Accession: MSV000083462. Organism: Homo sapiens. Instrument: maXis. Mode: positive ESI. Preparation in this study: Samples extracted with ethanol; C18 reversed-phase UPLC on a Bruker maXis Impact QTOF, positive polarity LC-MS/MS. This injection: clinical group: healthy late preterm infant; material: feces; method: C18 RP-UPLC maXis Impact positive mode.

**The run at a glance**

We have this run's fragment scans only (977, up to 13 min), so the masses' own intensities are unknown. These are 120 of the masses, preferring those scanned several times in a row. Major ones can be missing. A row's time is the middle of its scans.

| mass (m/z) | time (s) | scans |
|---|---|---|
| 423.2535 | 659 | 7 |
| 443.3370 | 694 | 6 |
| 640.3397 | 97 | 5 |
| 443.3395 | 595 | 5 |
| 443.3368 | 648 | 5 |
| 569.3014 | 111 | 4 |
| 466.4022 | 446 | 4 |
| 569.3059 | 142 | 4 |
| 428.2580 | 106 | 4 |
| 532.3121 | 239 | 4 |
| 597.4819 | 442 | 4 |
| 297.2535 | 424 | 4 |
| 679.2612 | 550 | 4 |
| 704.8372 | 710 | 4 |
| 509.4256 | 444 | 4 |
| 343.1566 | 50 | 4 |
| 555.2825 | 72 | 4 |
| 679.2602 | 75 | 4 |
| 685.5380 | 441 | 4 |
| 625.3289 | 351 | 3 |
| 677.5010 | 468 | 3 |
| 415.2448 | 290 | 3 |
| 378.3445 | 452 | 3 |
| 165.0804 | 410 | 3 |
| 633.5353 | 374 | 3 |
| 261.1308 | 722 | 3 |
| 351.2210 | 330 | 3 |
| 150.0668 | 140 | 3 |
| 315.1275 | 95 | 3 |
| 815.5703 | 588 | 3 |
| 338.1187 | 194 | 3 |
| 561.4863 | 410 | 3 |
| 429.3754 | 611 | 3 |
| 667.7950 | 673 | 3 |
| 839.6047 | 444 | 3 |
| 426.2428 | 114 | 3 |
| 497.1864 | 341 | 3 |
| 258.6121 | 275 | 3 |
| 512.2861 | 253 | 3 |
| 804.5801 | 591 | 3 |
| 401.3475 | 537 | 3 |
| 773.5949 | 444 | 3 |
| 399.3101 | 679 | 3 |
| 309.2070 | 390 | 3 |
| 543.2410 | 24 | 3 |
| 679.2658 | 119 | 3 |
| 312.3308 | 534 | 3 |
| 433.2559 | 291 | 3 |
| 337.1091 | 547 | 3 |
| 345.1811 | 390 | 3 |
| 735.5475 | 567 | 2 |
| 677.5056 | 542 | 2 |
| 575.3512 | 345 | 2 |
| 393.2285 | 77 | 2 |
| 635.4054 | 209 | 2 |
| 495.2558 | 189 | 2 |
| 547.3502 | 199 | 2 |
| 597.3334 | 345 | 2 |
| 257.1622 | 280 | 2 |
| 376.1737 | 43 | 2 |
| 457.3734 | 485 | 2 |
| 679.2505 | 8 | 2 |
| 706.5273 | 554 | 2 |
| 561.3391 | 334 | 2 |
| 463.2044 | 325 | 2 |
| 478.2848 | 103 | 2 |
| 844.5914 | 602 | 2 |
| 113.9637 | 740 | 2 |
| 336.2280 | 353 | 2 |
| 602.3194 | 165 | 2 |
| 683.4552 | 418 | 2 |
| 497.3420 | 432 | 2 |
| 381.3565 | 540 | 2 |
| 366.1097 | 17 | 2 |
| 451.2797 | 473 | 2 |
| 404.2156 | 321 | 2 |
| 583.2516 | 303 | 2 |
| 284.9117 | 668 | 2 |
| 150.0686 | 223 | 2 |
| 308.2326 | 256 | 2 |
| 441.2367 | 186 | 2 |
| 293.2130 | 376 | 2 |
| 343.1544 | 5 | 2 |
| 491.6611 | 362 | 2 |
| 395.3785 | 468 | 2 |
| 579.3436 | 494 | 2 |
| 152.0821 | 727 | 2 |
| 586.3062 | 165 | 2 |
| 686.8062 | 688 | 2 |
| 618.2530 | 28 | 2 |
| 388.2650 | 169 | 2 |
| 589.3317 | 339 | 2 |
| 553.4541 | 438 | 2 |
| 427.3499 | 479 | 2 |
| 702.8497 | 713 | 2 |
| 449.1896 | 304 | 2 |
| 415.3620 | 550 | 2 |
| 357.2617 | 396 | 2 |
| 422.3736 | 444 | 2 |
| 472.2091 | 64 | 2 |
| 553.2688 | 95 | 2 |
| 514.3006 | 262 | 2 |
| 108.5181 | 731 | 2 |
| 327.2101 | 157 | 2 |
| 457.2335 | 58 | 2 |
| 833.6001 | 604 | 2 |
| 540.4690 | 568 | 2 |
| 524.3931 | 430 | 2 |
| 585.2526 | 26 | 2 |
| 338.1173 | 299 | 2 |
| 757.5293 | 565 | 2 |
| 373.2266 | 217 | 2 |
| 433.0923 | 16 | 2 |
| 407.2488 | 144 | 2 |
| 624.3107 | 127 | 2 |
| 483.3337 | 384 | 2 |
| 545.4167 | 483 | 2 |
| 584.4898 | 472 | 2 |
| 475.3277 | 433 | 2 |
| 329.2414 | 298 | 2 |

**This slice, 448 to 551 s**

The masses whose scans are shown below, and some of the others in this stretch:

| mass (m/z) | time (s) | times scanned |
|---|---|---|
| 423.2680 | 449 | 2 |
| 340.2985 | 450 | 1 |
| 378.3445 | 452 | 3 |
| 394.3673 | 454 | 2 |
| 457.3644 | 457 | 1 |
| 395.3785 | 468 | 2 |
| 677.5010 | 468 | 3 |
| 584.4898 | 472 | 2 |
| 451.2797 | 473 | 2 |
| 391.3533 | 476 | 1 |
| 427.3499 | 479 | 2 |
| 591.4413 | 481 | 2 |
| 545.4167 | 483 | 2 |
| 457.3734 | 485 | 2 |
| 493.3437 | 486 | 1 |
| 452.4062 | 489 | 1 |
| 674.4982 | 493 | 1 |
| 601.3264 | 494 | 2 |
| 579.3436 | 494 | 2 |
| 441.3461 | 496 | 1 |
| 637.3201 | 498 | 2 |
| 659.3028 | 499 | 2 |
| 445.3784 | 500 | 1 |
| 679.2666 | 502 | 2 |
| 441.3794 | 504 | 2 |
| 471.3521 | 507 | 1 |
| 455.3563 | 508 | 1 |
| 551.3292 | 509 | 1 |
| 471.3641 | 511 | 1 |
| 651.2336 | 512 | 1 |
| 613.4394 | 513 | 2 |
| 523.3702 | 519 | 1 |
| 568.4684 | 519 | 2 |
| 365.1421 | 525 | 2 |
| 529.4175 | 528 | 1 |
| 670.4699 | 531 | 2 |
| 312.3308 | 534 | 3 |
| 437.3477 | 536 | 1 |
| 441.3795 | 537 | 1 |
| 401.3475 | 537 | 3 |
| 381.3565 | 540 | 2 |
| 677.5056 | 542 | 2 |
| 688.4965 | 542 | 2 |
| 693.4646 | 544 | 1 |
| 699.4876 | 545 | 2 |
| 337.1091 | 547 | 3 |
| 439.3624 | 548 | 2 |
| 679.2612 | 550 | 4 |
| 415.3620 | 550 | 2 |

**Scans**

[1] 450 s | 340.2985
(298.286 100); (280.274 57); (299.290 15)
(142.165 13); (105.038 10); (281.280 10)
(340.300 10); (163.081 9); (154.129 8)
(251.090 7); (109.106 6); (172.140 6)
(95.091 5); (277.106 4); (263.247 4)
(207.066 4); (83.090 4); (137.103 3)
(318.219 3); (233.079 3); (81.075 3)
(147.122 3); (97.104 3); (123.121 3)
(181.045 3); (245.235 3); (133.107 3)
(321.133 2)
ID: Ranked ion formulas (unconfirmed): C19H38N3O2+ 0.13.

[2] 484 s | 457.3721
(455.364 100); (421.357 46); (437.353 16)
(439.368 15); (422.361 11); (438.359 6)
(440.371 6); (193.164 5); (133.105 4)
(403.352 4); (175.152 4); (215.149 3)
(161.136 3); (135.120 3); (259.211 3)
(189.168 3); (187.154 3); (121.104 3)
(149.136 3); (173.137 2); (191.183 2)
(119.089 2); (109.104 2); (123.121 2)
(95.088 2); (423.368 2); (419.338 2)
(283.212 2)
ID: Neutral losses: H2O to 439.368, 2 H2O to 421.357. Ranked ion formulas (unconfirmed): C27H53O3S+ 0.16.

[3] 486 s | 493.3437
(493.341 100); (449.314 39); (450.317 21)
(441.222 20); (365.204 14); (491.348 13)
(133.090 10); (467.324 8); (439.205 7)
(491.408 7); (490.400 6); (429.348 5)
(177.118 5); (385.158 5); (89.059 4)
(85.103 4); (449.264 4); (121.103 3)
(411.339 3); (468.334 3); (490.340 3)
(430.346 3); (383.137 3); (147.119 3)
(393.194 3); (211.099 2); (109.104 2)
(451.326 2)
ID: Low-mass fragments fit 121.103 C9H13+, 109.104 C8H13+, 89.059 C4H9O2+, 85.103 C6H13+.

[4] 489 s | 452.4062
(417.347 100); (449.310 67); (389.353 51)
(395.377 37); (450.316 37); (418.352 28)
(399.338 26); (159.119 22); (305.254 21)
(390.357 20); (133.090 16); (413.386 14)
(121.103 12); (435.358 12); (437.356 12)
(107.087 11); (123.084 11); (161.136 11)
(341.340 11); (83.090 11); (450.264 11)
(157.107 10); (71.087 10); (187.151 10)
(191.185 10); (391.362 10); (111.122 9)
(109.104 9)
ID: Low-mass fragments fit 121.103 C9H13+, 109.104 C8H13+, 107.087 C8H11+, 71.087 C5H11+.

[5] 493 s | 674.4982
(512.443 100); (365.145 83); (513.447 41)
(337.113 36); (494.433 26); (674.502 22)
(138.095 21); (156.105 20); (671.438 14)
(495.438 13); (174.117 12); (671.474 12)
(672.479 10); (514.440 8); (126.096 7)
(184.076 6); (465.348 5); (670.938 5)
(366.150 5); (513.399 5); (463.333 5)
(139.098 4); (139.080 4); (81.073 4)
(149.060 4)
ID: Neutral losses: C6H10O5 to 512.443, C6H12O6 to 494.433. Low-mass fragments fit 156.105 C8H14NO2+.

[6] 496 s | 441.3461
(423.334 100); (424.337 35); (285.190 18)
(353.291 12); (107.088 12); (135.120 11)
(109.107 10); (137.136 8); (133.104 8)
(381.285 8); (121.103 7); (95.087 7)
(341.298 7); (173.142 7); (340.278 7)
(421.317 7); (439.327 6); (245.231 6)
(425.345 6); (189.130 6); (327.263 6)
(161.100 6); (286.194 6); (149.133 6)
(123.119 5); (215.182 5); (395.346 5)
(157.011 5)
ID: Low-mass fragments fit 135.120 C10H15+, 123.119 C9H15+, 121.103 C9H13+, 107.088 C8H11+, 95.087 C7H11+.

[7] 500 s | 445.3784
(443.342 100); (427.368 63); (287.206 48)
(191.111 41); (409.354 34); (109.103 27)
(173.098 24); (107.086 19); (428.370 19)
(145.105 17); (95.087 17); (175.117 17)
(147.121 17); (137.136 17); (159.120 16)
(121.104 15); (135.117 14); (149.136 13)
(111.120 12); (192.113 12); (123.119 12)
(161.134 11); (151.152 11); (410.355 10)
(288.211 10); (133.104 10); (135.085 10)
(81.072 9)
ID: Neutral losses: H2O to 427.368. Low-mass fragments fit 123.119 C9H15+, 121.104 C9H13+, 109.103 C8H13+, 95.087 C7H11+, 81.072 C6H9+.

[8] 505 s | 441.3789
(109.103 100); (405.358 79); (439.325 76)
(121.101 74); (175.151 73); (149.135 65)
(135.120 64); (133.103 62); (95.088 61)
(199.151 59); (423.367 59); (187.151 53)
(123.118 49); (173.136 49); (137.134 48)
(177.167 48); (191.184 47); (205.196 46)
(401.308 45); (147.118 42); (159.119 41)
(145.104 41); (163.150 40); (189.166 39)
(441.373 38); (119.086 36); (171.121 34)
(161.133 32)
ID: Ion formula probably C30H49O2+. A better scan would help confirm this.
Peak assignments: 109.103: C8H13+ | 119.086: C9H11+ | 121.101: C9H13+ | 123.118: C9H15+ | 133.103: C10H13+ | 137.134: C10H17+ | 145.104: C11H13+ | 147.118: C11H15+ | 149.135: C11H17+ | 159.119: C12H15+ | 161.133: C12H17+ | 163.150: C12H19+ | 173.136: C13H17+ | 175.151: C13H19+ | 177.167: C13H21+ | 187.151: C14H19+ | 189.166: C14H21+ | 199.151: C15H19+ | 205.196: C15H25+ | 405.358: C30H45+ (loss of 2 H2O) | 423.367: C30H47O+ (loss of H2O) | 441.373: precursor

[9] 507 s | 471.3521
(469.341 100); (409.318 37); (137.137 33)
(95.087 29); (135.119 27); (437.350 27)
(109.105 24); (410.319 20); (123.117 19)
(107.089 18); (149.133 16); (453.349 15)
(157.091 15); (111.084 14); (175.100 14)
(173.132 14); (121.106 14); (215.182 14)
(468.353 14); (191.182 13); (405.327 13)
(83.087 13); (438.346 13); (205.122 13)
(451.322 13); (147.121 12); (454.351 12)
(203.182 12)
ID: Ion formula probably C30H47O4+. A better scan would help confirm this.

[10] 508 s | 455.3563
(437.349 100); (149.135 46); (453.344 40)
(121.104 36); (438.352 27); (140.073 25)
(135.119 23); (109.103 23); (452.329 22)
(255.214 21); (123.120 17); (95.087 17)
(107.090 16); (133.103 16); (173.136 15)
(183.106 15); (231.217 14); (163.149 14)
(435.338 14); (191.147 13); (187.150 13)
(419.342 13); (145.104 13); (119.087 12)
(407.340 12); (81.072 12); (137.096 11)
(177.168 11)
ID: Ion formula C30H47O3+; adduct and structure open.
Peak assignments: 81.072: C6H9+ | 95.087: C7H11+ | 109.103: C8H13+ | 119.087: C9H11+ | 121.104: C9H13+ | 123.120: C9H15+ | 133.103: C10H13+ | 135.119: C10H15+ | 137.096: C9H13O+ | 145.104: C11H13+ | 149.135: C11H17+ | 163.149: C12H19+ | 187.150: C14H19+ | 255.214: C19H27+ | 437.349: C30H45O2+ (loss of H2O)

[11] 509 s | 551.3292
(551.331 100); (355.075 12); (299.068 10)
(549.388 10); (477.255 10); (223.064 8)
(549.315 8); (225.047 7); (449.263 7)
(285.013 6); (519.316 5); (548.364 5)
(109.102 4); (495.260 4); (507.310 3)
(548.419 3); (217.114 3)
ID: Ion formula probably C33H44FN2O4+. A better scan would help confirm this.

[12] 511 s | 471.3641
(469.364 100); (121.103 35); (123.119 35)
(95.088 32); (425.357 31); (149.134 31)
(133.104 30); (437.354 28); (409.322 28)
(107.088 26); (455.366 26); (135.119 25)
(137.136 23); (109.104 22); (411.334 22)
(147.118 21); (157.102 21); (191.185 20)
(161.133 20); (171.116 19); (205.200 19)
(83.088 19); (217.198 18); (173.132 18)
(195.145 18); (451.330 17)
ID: Neutral losses: CH2O2 to 425.357. Low-mass fragments fit 135.119 C10H15+, 123.119 C9H15+, 95.088 C7H11+.

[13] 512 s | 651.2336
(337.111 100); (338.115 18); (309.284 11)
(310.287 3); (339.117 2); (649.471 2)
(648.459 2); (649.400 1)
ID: Ranked ion formulas (unconfirmed): C31H39O15+ 0.16.

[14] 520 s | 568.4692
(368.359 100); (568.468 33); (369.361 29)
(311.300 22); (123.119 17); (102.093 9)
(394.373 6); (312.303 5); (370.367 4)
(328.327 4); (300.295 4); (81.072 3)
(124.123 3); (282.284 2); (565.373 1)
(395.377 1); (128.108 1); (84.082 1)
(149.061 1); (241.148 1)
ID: Low-mass fragments fit 123.119 C9H15+. Ranked ion formulas (unconfirmed): C37H62NO3+ 0.11; C32H62N3O5+ 0.09.

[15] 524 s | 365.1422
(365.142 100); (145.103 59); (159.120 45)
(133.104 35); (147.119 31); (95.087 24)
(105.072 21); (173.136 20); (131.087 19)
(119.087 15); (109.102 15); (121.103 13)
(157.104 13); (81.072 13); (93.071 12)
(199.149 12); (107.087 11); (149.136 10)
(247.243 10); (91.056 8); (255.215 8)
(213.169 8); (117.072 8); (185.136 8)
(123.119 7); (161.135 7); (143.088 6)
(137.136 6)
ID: Ion formula probably C22H21O5+.
Peak assignments: 81.072: C6H9+ | 91.056: C7H7+ | 93.071: C7H9+ | 95.087: C7H11+ | 105.072: C8H9+ | 107.087: C8H11+ | 109.102: C8H13+ | 117.072: C9H9+ | 119.087: C9H11+ | 121.103: C9H13+ | 131.087: C10H11+ | 143.088: C11H11+ | 145.103: C11H13+ | 147.119: C11H15+ | 159.120: C12H15+ | 185.136: C14H17+ | 365.142: precursor

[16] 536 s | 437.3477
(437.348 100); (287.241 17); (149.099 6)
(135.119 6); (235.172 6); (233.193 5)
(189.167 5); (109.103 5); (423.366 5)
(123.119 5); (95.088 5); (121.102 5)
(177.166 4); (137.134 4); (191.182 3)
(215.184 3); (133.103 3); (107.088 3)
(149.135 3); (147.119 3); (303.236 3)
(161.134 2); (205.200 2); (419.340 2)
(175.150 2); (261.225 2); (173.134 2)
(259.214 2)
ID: Neutral losses: H2O to 419.340. Low-mass fragments fit 149.135 C11H17+, 137.134 C10H17+, 135.119 C10H15+, 123.119 C9H15+, 109.103 C8H13+, 107.088 C8H11+, 95.088 C7H11+. Ranked ion formulas (unconfirmed): C24H45N4O3+ 0.37.

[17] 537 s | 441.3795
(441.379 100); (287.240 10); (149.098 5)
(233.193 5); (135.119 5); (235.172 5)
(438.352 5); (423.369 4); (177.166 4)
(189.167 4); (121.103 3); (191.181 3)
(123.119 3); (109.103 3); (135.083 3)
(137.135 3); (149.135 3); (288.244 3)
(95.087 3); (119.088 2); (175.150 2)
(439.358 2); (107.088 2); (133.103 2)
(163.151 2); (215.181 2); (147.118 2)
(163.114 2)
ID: [M+H]+ of C30H48O2, probably 11-oxo-alpha-amyrin, CC1CCC2(C)CCC3(C)C(=CC(=O)C4C5(C)CCC(O)C(C)(C)C5CCC43C)C2C1C. Likely class: Prenol lipids.
Chance of each structure for C30H48O2 [M+H]+: 11-oxo-alpha-amyrin, CC1CCC2(C)CCC3(C)C(=CC(=O)C4C5(C)CCC(O)C(C)(C)C5CCC43C)C2C1C (0.72) | 11-oxo-beta-amyrin, CC1(C)CCC2(C)CCC3(C)C(=CC(=O)C4C5(C)CCC(O)C(C)(C)C5CCC43C)C2C1 (0.16) | none of these (0.12)
Peak assignments: 95.087: C7H11+ | 107.088: C8H11+ | 109.103: C8H13+ | 121.103: C9H13+ | 123.119: C9H15+ | 133.103: C10H13+ | 135.083: C9H11O+ | 135.119: C10H15+ | 137.135: C10H17+ | 147.118: C11H15+ | 149.098: C10H13O+ | 149.135: C11H17+ | 163.114: C11H15O+ | 163.151: C12H19+ | 175.150: C13H19+ | 177.166: C13H21+ | 189.167: C14H21+ | 191.181: C14H23+ | 215.181: C16H23+ | 233.193: C16H25O+ | 235.172: C15H23O2+ | 287.240: C20H31O+ | 423.369: C30H47O+ (loss of H2O) | 441.379: precursor

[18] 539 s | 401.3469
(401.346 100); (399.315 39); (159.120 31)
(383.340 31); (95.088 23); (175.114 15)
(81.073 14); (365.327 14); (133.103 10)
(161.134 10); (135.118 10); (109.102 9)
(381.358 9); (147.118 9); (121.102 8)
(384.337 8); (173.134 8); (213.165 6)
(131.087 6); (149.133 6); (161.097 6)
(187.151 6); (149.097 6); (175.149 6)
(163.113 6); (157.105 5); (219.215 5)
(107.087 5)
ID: Ion formula C27H45O2+; adduct and structure open. Likely class: Steroids and steroid derivatives. A better scan would help confirm this.
Peak assignments: 95.088: C7H11+ | 107.087: C8H11+ | 109.102: C8H13+ | 121.102: C9H13+ | 131.087: C10H11+ | 133.103: C10H13+ | 135.118: C10H15+ | 147.118: C11H15+ | 149.097: C10H13O+ | 149.133: C11H17+ | 161.097: C11H13O+ | 161.134: C12H17+ | 163.113: C11H15O+ | 173.134: C13H17+ | 175.114: C12H15O+ | 175.149: C13H19+ | 187.151: C14H19+ | 213.165: C16H21+ | 219.215: C16H27+ | 365.327: C27H41+ (loss of 2 H2O) | 401.346: precursor

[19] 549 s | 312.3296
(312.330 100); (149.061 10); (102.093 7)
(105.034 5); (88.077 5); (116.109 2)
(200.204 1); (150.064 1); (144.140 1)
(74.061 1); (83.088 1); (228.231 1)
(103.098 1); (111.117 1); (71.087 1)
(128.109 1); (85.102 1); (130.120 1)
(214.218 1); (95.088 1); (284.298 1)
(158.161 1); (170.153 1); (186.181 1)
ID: C20H42NO+; most likely C20H41NO as [M+H]+. No structure assigned.

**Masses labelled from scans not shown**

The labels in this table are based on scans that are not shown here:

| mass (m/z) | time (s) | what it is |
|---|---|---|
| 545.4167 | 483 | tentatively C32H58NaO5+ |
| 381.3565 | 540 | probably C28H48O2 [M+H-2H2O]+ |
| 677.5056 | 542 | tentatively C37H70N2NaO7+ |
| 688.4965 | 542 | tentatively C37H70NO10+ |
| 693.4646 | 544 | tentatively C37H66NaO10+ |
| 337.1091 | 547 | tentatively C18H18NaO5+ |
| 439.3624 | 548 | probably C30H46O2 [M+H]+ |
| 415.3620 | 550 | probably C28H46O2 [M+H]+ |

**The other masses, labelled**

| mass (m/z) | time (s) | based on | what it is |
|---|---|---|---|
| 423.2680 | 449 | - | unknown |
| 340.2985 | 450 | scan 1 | unknown |
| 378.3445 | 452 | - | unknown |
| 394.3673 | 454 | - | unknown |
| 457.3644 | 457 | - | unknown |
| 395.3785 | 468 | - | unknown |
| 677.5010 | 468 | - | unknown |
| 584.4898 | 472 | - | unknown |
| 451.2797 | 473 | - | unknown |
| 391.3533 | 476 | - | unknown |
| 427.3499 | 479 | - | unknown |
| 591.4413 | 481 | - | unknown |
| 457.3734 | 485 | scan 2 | unknown |
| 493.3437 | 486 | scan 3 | unknown |
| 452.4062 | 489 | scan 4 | unknown |
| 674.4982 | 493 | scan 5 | unknown |
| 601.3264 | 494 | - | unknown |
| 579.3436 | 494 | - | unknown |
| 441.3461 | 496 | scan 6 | unknown |
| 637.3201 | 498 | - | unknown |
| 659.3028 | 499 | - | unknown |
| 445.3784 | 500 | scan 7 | unknown |
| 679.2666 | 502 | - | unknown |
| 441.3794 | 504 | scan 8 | tentatively C30H49O2+ |
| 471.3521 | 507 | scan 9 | tentatively C30H47O4+ |
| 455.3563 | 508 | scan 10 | C30H47O3+ |
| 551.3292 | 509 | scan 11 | tentatively C33H44FN2O4+ |
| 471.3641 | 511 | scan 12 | unknown |
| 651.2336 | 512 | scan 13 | unknown |
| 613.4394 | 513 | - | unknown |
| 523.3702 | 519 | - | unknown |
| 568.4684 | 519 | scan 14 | unknown |
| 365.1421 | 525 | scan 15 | tentatively C22H21O5+ |
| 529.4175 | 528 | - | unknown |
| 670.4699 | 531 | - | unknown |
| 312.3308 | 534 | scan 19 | probably C20H41NO [M+H]+ |
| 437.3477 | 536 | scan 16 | unknown |
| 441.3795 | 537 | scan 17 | likely 11-oxo-alpha-amyrin, C30H48O2 [M+H]+ |
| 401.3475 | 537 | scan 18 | probably C27H45O2+ |
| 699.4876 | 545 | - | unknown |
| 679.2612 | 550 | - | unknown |